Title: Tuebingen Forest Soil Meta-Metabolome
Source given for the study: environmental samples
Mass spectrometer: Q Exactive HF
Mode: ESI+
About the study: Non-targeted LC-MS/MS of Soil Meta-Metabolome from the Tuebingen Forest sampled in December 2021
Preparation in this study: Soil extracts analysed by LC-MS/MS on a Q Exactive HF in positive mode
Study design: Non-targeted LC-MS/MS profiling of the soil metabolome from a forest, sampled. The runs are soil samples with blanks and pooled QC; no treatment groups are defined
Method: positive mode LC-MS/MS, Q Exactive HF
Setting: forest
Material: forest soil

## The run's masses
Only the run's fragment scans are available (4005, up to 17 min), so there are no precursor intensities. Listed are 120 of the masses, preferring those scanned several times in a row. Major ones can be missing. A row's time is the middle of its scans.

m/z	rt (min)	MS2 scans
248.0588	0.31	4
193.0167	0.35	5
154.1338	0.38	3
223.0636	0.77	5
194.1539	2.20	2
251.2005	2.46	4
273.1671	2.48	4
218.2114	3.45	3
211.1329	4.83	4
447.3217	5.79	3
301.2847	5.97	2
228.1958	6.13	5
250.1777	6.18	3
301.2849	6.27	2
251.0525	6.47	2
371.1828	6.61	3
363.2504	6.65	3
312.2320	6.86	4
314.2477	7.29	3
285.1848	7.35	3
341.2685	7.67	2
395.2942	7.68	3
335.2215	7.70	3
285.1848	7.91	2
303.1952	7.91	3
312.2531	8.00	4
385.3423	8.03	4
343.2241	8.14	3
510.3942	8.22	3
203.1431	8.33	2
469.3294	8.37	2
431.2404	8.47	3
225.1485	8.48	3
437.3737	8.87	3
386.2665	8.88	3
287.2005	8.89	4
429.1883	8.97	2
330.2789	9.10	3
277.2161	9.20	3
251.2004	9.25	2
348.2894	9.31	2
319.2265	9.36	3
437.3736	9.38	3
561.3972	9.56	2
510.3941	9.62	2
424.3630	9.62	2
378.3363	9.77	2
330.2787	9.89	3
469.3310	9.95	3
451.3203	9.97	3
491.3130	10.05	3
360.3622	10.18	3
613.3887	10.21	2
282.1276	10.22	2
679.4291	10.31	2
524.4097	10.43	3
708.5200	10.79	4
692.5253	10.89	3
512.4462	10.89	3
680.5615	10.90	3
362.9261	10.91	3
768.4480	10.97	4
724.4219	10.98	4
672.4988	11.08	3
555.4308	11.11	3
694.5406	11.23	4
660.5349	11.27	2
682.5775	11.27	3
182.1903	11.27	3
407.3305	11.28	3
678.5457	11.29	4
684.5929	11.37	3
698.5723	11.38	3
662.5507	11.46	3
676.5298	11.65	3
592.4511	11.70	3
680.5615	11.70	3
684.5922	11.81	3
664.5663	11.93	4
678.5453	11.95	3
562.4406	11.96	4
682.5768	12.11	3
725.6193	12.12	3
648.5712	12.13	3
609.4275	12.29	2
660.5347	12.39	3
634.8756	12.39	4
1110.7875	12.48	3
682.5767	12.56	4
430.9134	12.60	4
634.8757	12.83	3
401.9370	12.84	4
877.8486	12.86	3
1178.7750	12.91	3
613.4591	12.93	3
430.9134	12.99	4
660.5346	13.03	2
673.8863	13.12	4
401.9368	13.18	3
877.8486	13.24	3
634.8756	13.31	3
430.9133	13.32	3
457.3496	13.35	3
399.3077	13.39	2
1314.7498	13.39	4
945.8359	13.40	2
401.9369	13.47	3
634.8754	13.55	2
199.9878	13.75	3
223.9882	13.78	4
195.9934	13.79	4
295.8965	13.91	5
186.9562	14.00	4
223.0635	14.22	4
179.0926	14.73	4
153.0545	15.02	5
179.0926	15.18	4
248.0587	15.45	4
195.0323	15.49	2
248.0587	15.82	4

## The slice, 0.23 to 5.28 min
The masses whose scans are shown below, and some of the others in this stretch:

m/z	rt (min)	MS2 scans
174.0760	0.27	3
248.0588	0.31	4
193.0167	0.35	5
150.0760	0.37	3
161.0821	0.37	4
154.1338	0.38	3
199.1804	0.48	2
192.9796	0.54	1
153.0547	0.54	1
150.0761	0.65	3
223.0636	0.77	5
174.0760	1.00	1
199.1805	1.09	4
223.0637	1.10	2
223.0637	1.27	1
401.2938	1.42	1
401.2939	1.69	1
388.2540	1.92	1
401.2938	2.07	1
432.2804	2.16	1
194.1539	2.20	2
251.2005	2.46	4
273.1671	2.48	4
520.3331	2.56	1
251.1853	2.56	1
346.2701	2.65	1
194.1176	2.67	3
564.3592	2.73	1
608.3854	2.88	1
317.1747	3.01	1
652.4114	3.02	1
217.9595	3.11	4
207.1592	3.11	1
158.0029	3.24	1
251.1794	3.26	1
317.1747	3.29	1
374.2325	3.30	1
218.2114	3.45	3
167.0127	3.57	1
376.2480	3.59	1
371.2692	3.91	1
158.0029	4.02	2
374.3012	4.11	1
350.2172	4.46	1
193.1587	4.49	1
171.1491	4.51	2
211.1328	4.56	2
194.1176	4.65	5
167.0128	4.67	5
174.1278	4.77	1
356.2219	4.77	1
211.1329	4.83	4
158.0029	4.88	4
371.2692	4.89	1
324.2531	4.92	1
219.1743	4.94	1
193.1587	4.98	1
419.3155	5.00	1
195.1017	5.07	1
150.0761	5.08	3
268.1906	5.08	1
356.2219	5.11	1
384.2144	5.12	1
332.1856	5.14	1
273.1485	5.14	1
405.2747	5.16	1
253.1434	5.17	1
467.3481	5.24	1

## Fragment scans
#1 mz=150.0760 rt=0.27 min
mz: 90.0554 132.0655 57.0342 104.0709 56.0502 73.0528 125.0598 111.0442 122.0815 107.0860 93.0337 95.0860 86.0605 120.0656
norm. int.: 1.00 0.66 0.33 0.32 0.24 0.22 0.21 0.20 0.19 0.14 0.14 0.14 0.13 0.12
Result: Ion formula C5H12NO4+; adduct and structure open. Confidence 0.99.
Annotated peaks: 56.0502: C3H6N+ (loss of C2H6O4) | 57.0342: C3H5O+ (loss of C2H7NO3) | 86.0605: C4H8NO+ (loss of CH2O2 + H2O) | 90.0554: C3H8NO2+ (loss of C2H4O2) | 104.0709: C4H10NO2+ (loss of CH2O2) | 120.0656: C4H10NO3+ (loss of CH2O) | 122.0815: C4H12NO3+ (loss of CO) | 132.0655: C5H10NO3+ (loss of H2O)

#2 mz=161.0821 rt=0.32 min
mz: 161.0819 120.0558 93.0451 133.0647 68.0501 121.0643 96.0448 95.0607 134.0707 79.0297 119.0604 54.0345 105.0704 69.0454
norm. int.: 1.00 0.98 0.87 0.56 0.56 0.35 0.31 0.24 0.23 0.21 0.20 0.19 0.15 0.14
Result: Ion formula C8H9N4+; adduct and structure open. Confidence 1.00.
Annotated peaks: 54.0345: C3H4N+ | 68.0501: C4H6N+ (loss of C4H3N3) | 69.0454: C3H5N2+ (loss of C5H4N2) | 79.0297: C4H3N2+ (loss of C4H6N2) | 93.0451: C5H5N2+ (loss of C3H4N2) | 95.0607: C5H7N2+ (loss of C3H2N2) | 119.0604: C7H7N2+ (loss of CH2N2) | 120.0558: C6H6N3+ (loss of C2H3N) | 121.0643: C6H7N3+• | 161.0819: precursor

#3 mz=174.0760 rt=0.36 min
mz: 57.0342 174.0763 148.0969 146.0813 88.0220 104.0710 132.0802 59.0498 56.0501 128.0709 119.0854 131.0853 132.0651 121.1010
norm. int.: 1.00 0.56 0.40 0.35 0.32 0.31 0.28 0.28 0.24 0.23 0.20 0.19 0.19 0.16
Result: Ion formula C7H12NO4+; adduct and structure open. Confidence 0.98.
Annotated peaks: 56.0501: C3H6N+ | 57.0342: C3H5O+ | 59.0498: C3H7O+ | 104.0710: C4H10NO2+ (loss of C3H2O2) | 128.0709: C6H10NO2+ (loss of CH2O2) | 132.0651: C5H10NO3+ (loss of C2H2O) | 146.0813: C6H12NO3+ (loss of CO) | 174.0763: precursor
Structure candidates for C7H11NO4 [M+H]+, most likely first: 2-(2-oxobutanoylamino)propanoic acid, CCC(=O)C(=O)NC(C)C(=O)O (0.12) | none of these (0.88)

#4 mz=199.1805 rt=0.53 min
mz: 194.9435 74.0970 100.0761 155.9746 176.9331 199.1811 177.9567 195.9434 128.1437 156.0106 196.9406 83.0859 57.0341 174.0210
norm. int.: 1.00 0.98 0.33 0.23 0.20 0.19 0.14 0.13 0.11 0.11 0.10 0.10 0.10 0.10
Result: Ion formula C11H23N2O+; adduct and structure open. This scan alone may not settle the call. Some main peaks are unassigned, so the spectrum may be mixed.

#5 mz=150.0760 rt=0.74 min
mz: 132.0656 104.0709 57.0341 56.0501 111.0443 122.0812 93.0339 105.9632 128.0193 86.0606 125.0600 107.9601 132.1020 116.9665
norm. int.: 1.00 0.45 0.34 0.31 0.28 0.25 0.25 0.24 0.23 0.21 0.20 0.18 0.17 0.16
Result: C5H12NO4+; most likely C5H11NO4 as [M+H]+. No structure assigned. Confidence 0.92.
Annotated peaks: 56.0501: C3H6N+ (loss of C2H6O4) | 57.0341: C3H5O+ (loss of C2H7NO3) | 86.0606: C4H8NO+ (loss of CH2O2 + H2O) | 104.0709: C4H10NO2+ (loss of CH2O2) | 122.0812: C4H12NO3+ (loss of CO) | 132.0656: C5H10NO3+ (loss of H2O)

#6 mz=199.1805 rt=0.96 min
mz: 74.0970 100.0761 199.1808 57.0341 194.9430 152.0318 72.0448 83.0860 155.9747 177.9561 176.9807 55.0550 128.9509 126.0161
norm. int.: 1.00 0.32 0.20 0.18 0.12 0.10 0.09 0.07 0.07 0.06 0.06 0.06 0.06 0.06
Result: C11H23N2O+; most likely C11H22N2O as [M+H]+. No structure assigned. Confidence 0.93. Class: Organic carbonic acids and derivatives.
Annotated peaks: 55.0550: C4H7+ | 57.0341: C3H5O+ | 72.0448: C3H6NO+ | 74.0970: C4H12N+ | 83.0860: C6H11+ | 100.0761: C5H10NO+ (loss of C6H13N) | 199.1808: precursor
Structure candidates for C11H22N2O [M+H]+, most likely first: 3-cyclohexyl-1,1-diethylurea, CCN(CC)C(=O)NC1CCCCC1 (0.45) | none of these (0.55)

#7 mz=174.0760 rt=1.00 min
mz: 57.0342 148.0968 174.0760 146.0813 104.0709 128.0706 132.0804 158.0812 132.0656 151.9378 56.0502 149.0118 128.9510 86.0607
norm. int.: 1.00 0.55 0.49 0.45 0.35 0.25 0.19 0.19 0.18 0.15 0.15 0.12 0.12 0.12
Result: Ion formula C7H12NO4+; adduct and structure open. Confidence 0.98.
Annotated peaks: 56.0502: C3H6N+ | 57.0342: C3H5O+ | 86.0607: C4H8NO+ (loss of C3H4O3) | 104.0709: C4H10NO2+ (loss of C3H2O2) | 128.0706: C6H10NO2+ (loss of CH2O2) | 132.0656: C5H10NO3+ (loss of C2H2O) | 146.0813: C6H12NO3+ (loss of CO) | 174.0760: precursor

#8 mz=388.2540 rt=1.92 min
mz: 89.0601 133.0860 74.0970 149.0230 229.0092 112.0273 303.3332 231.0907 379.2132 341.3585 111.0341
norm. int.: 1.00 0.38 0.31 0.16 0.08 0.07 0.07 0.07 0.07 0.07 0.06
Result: Ion formula C16H38NO9+; adduct and structure open. Confidence 0.91. Class: Organooxygen compounds.
Annotated peaks: 89.0601: C4H9O2+ | 149.0230: C8H5O3+

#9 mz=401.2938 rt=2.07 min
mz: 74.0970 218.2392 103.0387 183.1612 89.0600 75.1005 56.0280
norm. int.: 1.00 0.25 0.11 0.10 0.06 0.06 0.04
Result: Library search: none. No formula scored well. Fragments with one fitting formula: 103.0387 C4H7O3+, 89.0600 C4H9O2+, 74.0970 C4H12N+.

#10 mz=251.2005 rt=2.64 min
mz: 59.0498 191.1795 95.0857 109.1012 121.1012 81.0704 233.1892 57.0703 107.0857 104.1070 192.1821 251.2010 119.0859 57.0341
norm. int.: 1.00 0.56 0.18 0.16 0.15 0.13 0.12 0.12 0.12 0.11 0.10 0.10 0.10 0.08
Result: C16H27O2+; most likely C16H26O2 as [M+H]+. No structure assigned. Confidence 0.97.
Annotated peaks: 57.0341: C3H5O+ | 57.0703: C4H9+ | 59.0498: C3H7O+ | 81.0704: C6H9+ | 95.0857: C7H11+ | 107.0857: C8H11+ | 109.1012: C8H13+ | 119.0859: C9H11+ | 191.1795: C14H23+ (loss of C2H4O2) | 251.2010: precursor
Structure candidates for C16H26O2 [M+H]+, most likely first: Sclareolide, CC1(C)CCCC2(C)C1CCC1(C)OC(=O)CC12 (0.17) | CC1CCC2C(C)(C)CCCC23OC(=O)CC13C (0.10) | COC(=O)C1(C)CCCC2(C)C(C)=C(C)CCC12 (0.05) | (2,4,9,9-tetramethylspiro[4.5]dec-2-en-10-yl) acetate, CC(=O)OC1C(C)(C)CCCC12CC(C)=CC2C (0.05) | none of these (0.63)

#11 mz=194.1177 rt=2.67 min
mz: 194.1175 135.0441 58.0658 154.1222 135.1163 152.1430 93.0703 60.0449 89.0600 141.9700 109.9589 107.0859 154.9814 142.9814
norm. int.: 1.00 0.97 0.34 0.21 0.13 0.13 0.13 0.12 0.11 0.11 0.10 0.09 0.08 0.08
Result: C11H16NO2+; most likely C11H16NO2 as [M]+. No structure assigned. Confidence 0.79.
Annotated peaks: 58.0658: C3H8N+ | 60.0449: C2H6NO+ | 93.0703: C7H9+ | 107.0859: C8H11+ (loss of C3H5NO2) | 135.0441: C8H7O2+ (loss of C3H9N) | 194.1175: precursor
Structure candidates for C11H16NO2 [M]+, most likely first: (4-carboxyphenyl)methyl-trimethylazanium, C[N+](C)(C)Cc1ccc(C(=O)O)cc1 (0.44) | none of these (0.56)

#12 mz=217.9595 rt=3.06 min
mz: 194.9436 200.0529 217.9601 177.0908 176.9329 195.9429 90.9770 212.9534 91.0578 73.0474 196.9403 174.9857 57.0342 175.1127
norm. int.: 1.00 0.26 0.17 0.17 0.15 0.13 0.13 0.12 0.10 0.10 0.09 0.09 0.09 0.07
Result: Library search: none. No formula scored well.

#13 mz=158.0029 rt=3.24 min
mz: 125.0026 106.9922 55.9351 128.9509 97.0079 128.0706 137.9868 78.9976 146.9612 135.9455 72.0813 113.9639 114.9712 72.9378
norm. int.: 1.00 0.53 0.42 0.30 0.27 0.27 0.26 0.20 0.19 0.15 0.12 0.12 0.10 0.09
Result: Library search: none. No formula scored well.

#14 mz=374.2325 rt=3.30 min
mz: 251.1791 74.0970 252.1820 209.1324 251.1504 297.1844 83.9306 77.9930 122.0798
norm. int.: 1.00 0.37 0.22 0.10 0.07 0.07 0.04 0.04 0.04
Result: Ion formula probably C22H32NO4+. Confidence 0.72.
Annotated peaks: 209.1324: C16H17+ | 251.1791: C19H23+ | 297.1844: C20H25O2+ (loss of C2H7NO2)

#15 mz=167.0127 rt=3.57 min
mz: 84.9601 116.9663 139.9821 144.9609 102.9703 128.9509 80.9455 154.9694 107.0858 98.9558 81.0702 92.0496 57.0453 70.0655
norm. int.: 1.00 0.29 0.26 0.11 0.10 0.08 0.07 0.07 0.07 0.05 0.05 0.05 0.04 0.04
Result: Likely inorganic or metal-containing ion. This scan alone may not settle the call. Confidence 0.78.

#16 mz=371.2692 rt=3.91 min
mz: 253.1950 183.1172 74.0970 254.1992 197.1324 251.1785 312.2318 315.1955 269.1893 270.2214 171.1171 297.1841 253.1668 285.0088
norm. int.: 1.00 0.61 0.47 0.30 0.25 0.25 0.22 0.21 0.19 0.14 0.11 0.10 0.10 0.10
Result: Ion formula probably C23H35N2O2+. Another ion of the same compound would help confirm this. Confidence 0.62.
Annotated peaks: 74.0970: C4H12N+ | 171.1171: C13H15+ | 183.1172: C14H15+ | 197.1324: C15H17+ | 253.1950: C19H25+ | 270.2214: C19H28N+ | 312.2318: C21H30NO+ (loss of C2H5NO)

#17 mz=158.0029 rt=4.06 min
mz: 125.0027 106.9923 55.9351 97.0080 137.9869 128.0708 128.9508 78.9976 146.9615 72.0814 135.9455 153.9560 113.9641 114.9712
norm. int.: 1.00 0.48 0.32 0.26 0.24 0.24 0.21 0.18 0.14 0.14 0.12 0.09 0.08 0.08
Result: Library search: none. No formula scored well.

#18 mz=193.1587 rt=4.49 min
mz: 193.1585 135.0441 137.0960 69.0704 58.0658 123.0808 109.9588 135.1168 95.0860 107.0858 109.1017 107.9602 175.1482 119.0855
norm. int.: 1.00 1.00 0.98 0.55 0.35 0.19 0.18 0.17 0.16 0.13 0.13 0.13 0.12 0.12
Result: C13H21O+; most likely C13H20O as [M+H]+. No structure assigned. Confidence 0.78.
Annotated peaks: 69.0704: C5H9+ | 95.0860: C7H11+ (loss of C6H10O) | 107.0858: C8H11+ (loss of C5H10O) | 109.1017: C8H13+ (loss of C5H8O) | 119.0855: C9H11+ (loss of C4H10O) | 123.0808: C8H11O+ (loss of C5H10) | 137.0960: C9H13O+ (loss of C4H8) | 175.1482: C13H19+ (loss of H2O) | 193.1585: precursor

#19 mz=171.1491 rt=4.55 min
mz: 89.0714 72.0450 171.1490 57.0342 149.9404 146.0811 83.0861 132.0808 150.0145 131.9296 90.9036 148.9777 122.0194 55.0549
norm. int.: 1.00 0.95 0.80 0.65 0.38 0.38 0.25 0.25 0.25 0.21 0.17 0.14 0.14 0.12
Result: C9H19N2O+; most likely C9H18N2O as [M+H]+. No structure assigned. Confidence 0.71.
Annotated peaks: 55.0549: C4H7+ | 57.0342: C3H5O+ | 72.0450: C3H6NO+ (loss of C6H13N) | 83.0861: C6H11+ (loss of C3H8N2O) | 89.0714: C3H9N2O+ (loss of C6H10) | 171.1490: precursor

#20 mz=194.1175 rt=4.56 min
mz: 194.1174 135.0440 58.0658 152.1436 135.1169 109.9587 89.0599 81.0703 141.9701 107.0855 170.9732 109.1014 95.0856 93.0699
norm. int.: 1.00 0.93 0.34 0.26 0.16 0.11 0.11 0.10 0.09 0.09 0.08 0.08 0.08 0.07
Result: C11H16NO2+; most likely C11H15NO2 as [M+H]+. No structure assigned. Confidence 0.80.
Annotated peaks: 58.0658: C3H8N+ | 81.0703: C6H9+ | 93.0699: C7H9+ | 95.0856: C7H11+ (loss of C4H5NO2) | 107.0855: C8H11+ (loss of C3H5NO2) | 109.1014: C8H13+ (loss of C3H3NO2) | 135.0440: C8H7O2+ (loss of C3H9N) | 194.1174: precursor

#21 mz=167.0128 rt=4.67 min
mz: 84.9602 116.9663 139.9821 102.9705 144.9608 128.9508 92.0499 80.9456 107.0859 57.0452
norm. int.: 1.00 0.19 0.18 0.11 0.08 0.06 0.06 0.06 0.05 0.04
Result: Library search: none. No formula scored well. Fragments with one fitting formula: 92.0499 C6H6N+.

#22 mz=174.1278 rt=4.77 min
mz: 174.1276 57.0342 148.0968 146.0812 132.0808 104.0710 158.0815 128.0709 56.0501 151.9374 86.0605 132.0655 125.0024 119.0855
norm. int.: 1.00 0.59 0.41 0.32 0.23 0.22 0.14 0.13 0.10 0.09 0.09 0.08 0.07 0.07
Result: Ion formula probably C12H16N+. Some main peaks are unassigned, so the spectrum may be mixed.

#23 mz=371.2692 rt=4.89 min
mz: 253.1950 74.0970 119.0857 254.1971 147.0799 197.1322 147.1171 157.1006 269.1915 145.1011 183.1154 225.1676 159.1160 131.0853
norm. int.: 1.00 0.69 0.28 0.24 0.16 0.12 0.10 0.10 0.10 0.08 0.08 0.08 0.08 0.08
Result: Ion formula probably C23H35N2O2+. Confidence 0.57.
Annotated peaks: 74.0970: C4H12N+ | 119.0857: C9H11+ | 131.0853: C10H11+ | 145.1011: C11H13+ | 147.0799: C10H11O+ | 147.1171: C11H15+ | 157.1006: C12H13+ | 159.1160: C12H15+ | 197.1322: C15H17+ | 253.1950: C19H25+

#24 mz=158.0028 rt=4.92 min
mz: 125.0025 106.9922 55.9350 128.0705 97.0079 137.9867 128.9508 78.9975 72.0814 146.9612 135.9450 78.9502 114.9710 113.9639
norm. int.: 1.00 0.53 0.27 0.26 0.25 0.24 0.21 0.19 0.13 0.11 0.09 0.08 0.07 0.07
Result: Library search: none. No formula scored well.

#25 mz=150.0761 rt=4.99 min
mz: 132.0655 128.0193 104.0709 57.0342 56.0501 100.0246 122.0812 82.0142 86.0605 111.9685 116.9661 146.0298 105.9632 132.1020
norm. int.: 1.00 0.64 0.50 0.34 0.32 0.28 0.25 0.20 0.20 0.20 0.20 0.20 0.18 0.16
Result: C5H12NO4+; most likely C5H11NO4 as [M+H]+. No structure assigned.

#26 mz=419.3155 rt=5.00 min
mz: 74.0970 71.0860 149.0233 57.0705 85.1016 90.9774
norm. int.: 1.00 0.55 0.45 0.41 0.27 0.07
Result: Ion formula C26H43O4+; adduct and structure open. Confidence 1.00. Class: Benzene and substituted derivatives.
Annotated peaks: 57.0705: C4H9+ | 71.0860: C5H11+ | 85.1016: C6H13+ | 149.0233: C8H5O3+

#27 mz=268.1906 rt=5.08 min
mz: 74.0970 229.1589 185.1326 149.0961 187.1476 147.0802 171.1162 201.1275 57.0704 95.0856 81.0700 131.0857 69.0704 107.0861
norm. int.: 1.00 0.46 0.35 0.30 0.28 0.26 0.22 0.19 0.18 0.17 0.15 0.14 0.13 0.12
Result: Ion formula C15H26NO3+; adduct and structure open. Confidence 0.91.
Annotated peaks: 57.0704: C4H9+ | 69.0704: C5H9+ | 81.0700: C6H9+ | 95.0856: C7H11+ | 107.0861: C8H11+ | 131.0857: C10H11+ | 147.0802: C10H11O+ | 149.0961: C10H13O+ | 171.1162: C13H15+ | 185.1326: C14H17+ | 187.1476: C14H19+ | 201.1275: C14H17O+

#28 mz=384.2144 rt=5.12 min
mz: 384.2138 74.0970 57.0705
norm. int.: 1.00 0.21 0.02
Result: Ion formula C21H31NNaO4+; adduct and structure open. Another ion of the same compound would help confirm this. Confidence 0.97.
Annotated peaks: 57.0705: C4H9+ | 74.0970: C4H12N+ | 384.2138: precursor

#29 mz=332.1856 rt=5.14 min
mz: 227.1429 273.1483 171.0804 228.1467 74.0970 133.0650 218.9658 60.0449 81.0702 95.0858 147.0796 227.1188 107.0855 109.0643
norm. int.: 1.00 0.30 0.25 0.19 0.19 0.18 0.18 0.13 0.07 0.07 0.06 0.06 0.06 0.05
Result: Ion formula C19H26NO4+; adduct and structure open. Confidence 0.99.
Annotated peaks: 81.0702: C6H9+ | 95.0858: C7H11+ | 107.0855: C8H11+ | 109.0643: C7H9O+ | 133.0650: C9H9O+ | 147.0796: C10H11O+ | 171.0804: C12H11O+ | 227.1429: C16H19O+ | 273.1483: C17H21O3+ (loss of C2H5NO)

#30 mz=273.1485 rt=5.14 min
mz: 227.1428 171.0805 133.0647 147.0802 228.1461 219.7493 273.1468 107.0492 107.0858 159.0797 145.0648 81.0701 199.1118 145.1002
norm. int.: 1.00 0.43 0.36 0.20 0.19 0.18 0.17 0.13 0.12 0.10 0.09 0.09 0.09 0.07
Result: Ion formula C17H21O3+; adduct and structure open. Confidence 1.00.
Annotated peaks: 81.0701: C6H9+ | 107.0492: C7H7O+ | 107.0858: C8H11+ | 133.0647: C9H9O+ | 145.0648: C10H9O+ | 147.0802: C10H11O+ | 159.0797: C11H11O+ | 171.0805: C12H11O+ | 199.1118: C14H15O+ (loss of C3H6O2) | 227.1428: C16H19O+ (loss of CH2O2) | 273.1468: precursor

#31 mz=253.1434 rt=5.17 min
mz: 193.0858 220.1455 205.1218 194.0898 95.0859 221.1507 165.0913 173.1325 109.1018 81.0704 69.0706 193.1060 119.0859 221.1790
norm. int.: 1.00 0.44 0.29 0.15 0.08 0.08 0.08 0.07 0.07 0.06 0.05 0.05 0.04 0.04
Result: C14H21O4+; most likely C14H20O4 as [M+H]+. No structure assigned. Confidence 0.76.
Annotated peaks: 69.0706: C5H9+ | 81.0704: C6H9+ | 95.0859: C7H11+ | 109.1018: C8H13+ | 119.0859: C9H11+ | 165.0913: C10H13O2+ (loss of C4H8O2) | 173.1325: C13H17+ (loss of CH4O4) | 193.0858: C11H13O3+ (loss of C3H8O) | 205.1218: C13H17O2+ (loss of CH4O2)
Structure candidates for C14H20O4 [M+H]+, most likely first: COC1=C(C)C(=O)C(C(=O)C(C)C)C(=O)C1(C)C (0.20) | none of these (0.80)

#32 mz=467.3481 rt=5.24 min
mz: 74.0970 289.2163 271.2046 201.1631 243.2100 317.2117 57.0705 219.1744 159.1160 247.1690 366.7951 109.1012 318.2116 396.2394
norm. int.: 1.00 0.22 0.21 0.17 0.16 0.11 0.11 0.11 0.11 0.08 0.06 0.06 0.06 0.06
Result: Ion formula probably C26H47N2O5+. Another ion of the same compound would help confirm this. Confidence 0.75.
Annotated peaks: 57.0705: C4H9+ | 74.0970: C4H12N+ | 109.1012: C8H13+ | 201.1631: C15H21+ | 219.1744: C15H23O+ | 247.1690: C16H23O2+ | 289.2163: C19H29O2+

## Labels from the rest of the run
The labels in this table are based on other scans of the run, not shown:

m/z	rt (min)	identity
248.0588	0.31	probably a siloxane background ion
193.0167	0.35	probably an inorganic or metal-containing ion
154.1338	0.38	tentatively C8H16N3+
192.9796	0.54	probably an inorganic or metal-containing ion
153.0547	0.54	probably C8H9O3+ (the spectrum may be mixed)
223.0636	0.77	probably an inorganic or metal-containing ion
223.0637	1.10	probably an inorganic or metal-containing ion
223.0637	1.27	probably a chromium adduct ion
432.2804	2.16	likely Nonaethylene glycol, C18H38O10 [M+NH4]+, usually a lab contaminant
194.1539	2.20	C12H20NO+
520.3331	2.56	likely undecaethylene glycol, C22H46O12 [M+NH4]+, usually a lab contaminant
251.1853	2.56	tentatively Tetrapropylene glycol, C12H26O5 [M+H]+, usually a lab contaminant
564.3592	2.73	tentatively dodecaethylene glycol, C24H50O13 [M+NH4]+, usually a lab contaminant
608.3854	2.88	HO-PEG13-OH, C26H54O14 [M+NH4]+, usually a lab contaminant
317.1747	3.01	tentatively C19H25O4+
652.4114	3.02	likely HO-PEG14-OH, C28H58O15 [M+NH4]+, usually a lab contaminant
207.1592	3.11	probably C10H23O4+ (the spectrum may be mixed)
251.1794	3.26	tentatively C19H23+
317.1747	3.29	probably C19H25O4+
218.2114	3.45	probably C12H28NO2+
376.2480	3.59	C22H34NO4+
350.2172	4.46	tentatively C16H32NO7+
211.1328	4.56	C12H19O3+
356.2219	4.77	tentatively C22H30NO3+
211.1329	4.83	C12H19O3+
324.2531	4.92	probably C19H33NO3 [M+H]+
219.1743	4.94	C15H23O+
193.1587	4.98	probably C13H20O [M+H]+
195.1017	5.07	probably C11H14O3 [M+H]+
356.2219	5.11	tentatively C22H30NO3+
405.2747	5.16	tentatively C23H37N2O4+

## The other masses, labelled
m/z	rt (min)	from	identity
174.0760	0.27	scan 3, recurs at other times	C7H12NO4+ (perhaps background, or a peak's tail)
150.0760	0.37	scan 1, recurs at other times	C5H12NO4+ (perhaps background, or a peak's tail)
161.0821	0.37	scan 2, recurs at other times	C8H9N4+ (perhaps background, or a peak's tail)
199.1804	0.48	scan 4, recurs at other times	probably C11H23N2O+ (the spectrum may be mixed) (perhaps background, or a peak's tail)
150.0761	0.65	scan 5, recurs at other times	probably C5H11NO4 [M+H]+ (perhaps background, or a peak's tail)
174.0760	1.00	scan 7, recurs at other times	C7H12NO4+ (perhaps background, or a peak's tail)
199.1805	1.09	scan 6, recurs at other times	probably C11H22N2O [M+H]+ (perhaps background, or a peak's tail)
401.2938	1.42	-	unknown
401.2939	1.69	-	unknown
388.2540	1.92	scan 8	C16H38NO9+
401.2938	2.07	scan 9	unknown
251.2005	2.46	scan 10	probably C16H26O2 [M+H]+
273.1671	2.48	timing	probably [M+Na]+ of the molecule that gives 251.1853 (tentatively Tetrapropylene glycol), usually a lab contaminant
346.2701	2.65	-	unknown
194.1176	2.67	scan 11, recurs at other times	probably C11H16NO2 [M]+ (perhaps background, or a peak's tail)
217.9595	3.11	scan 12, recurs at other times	unknown (perhaps background, or a peak's tail)
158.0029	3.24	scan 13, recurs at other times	unknown (perhaps background, or a peak's tail)
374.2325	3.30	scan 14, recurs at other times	tentatively C22H32NO4+ (perhaps background, or a peak's tail)
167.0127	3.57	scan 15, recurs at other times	probably an inorganic or metal-containing ion (perhaps background, or a peak's tail)
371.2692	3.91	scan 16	tentatively C23H35N2O2+
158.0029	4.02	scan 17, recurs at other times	unknown (perhaps background, or a peak's tail)
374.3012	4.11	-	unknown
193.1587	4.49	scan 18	probably C13H20O [M+H]+
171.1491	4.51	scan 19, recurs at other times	probably C9H18N2O [M+H]+ (perhaps background, or a peak's tail)
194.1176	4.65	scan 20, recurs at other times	probably C11H15NO2 [M+H]+ (perhaps background, or a peak's tail)
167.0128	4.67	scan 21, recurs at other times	unknown (perhaps background, or a peak's tail)
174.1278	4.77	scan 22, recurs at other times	tentatively C12H16N+ (the spectrum may be mixed) (perhaps background, or a peak's tail)
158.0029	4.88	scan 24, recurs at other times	unknown (perhaps background, or a peak's tail)
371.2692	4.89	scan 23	tentatively C23H35N2O2+
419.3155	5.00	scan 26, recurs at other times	C26H43O4+ (perhaps background, or a peak's tail)
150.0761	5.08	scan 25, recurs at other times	probably C5H11NO4 [M+H]+ (perhaps background, or a peak's tail)
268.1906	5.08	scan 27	C15H26NO3+
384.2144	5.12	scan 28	probably C21H31NNaO4+
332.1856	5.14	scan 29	C19H26NO4+
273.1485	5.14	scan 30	C17H21O3+
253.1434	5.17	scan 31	probably C14H20O4 [M+H]+
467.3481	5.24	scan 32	tentatively C26H47N2O5+

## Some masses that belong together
- At 2.56 min, 2 masses probably come from one molecule, tentatively Tetrapropylene glycol (C12H26O5), usually a lab contaminant: 251.1853 [M+H]+ and 273.1671 [M+Na]+.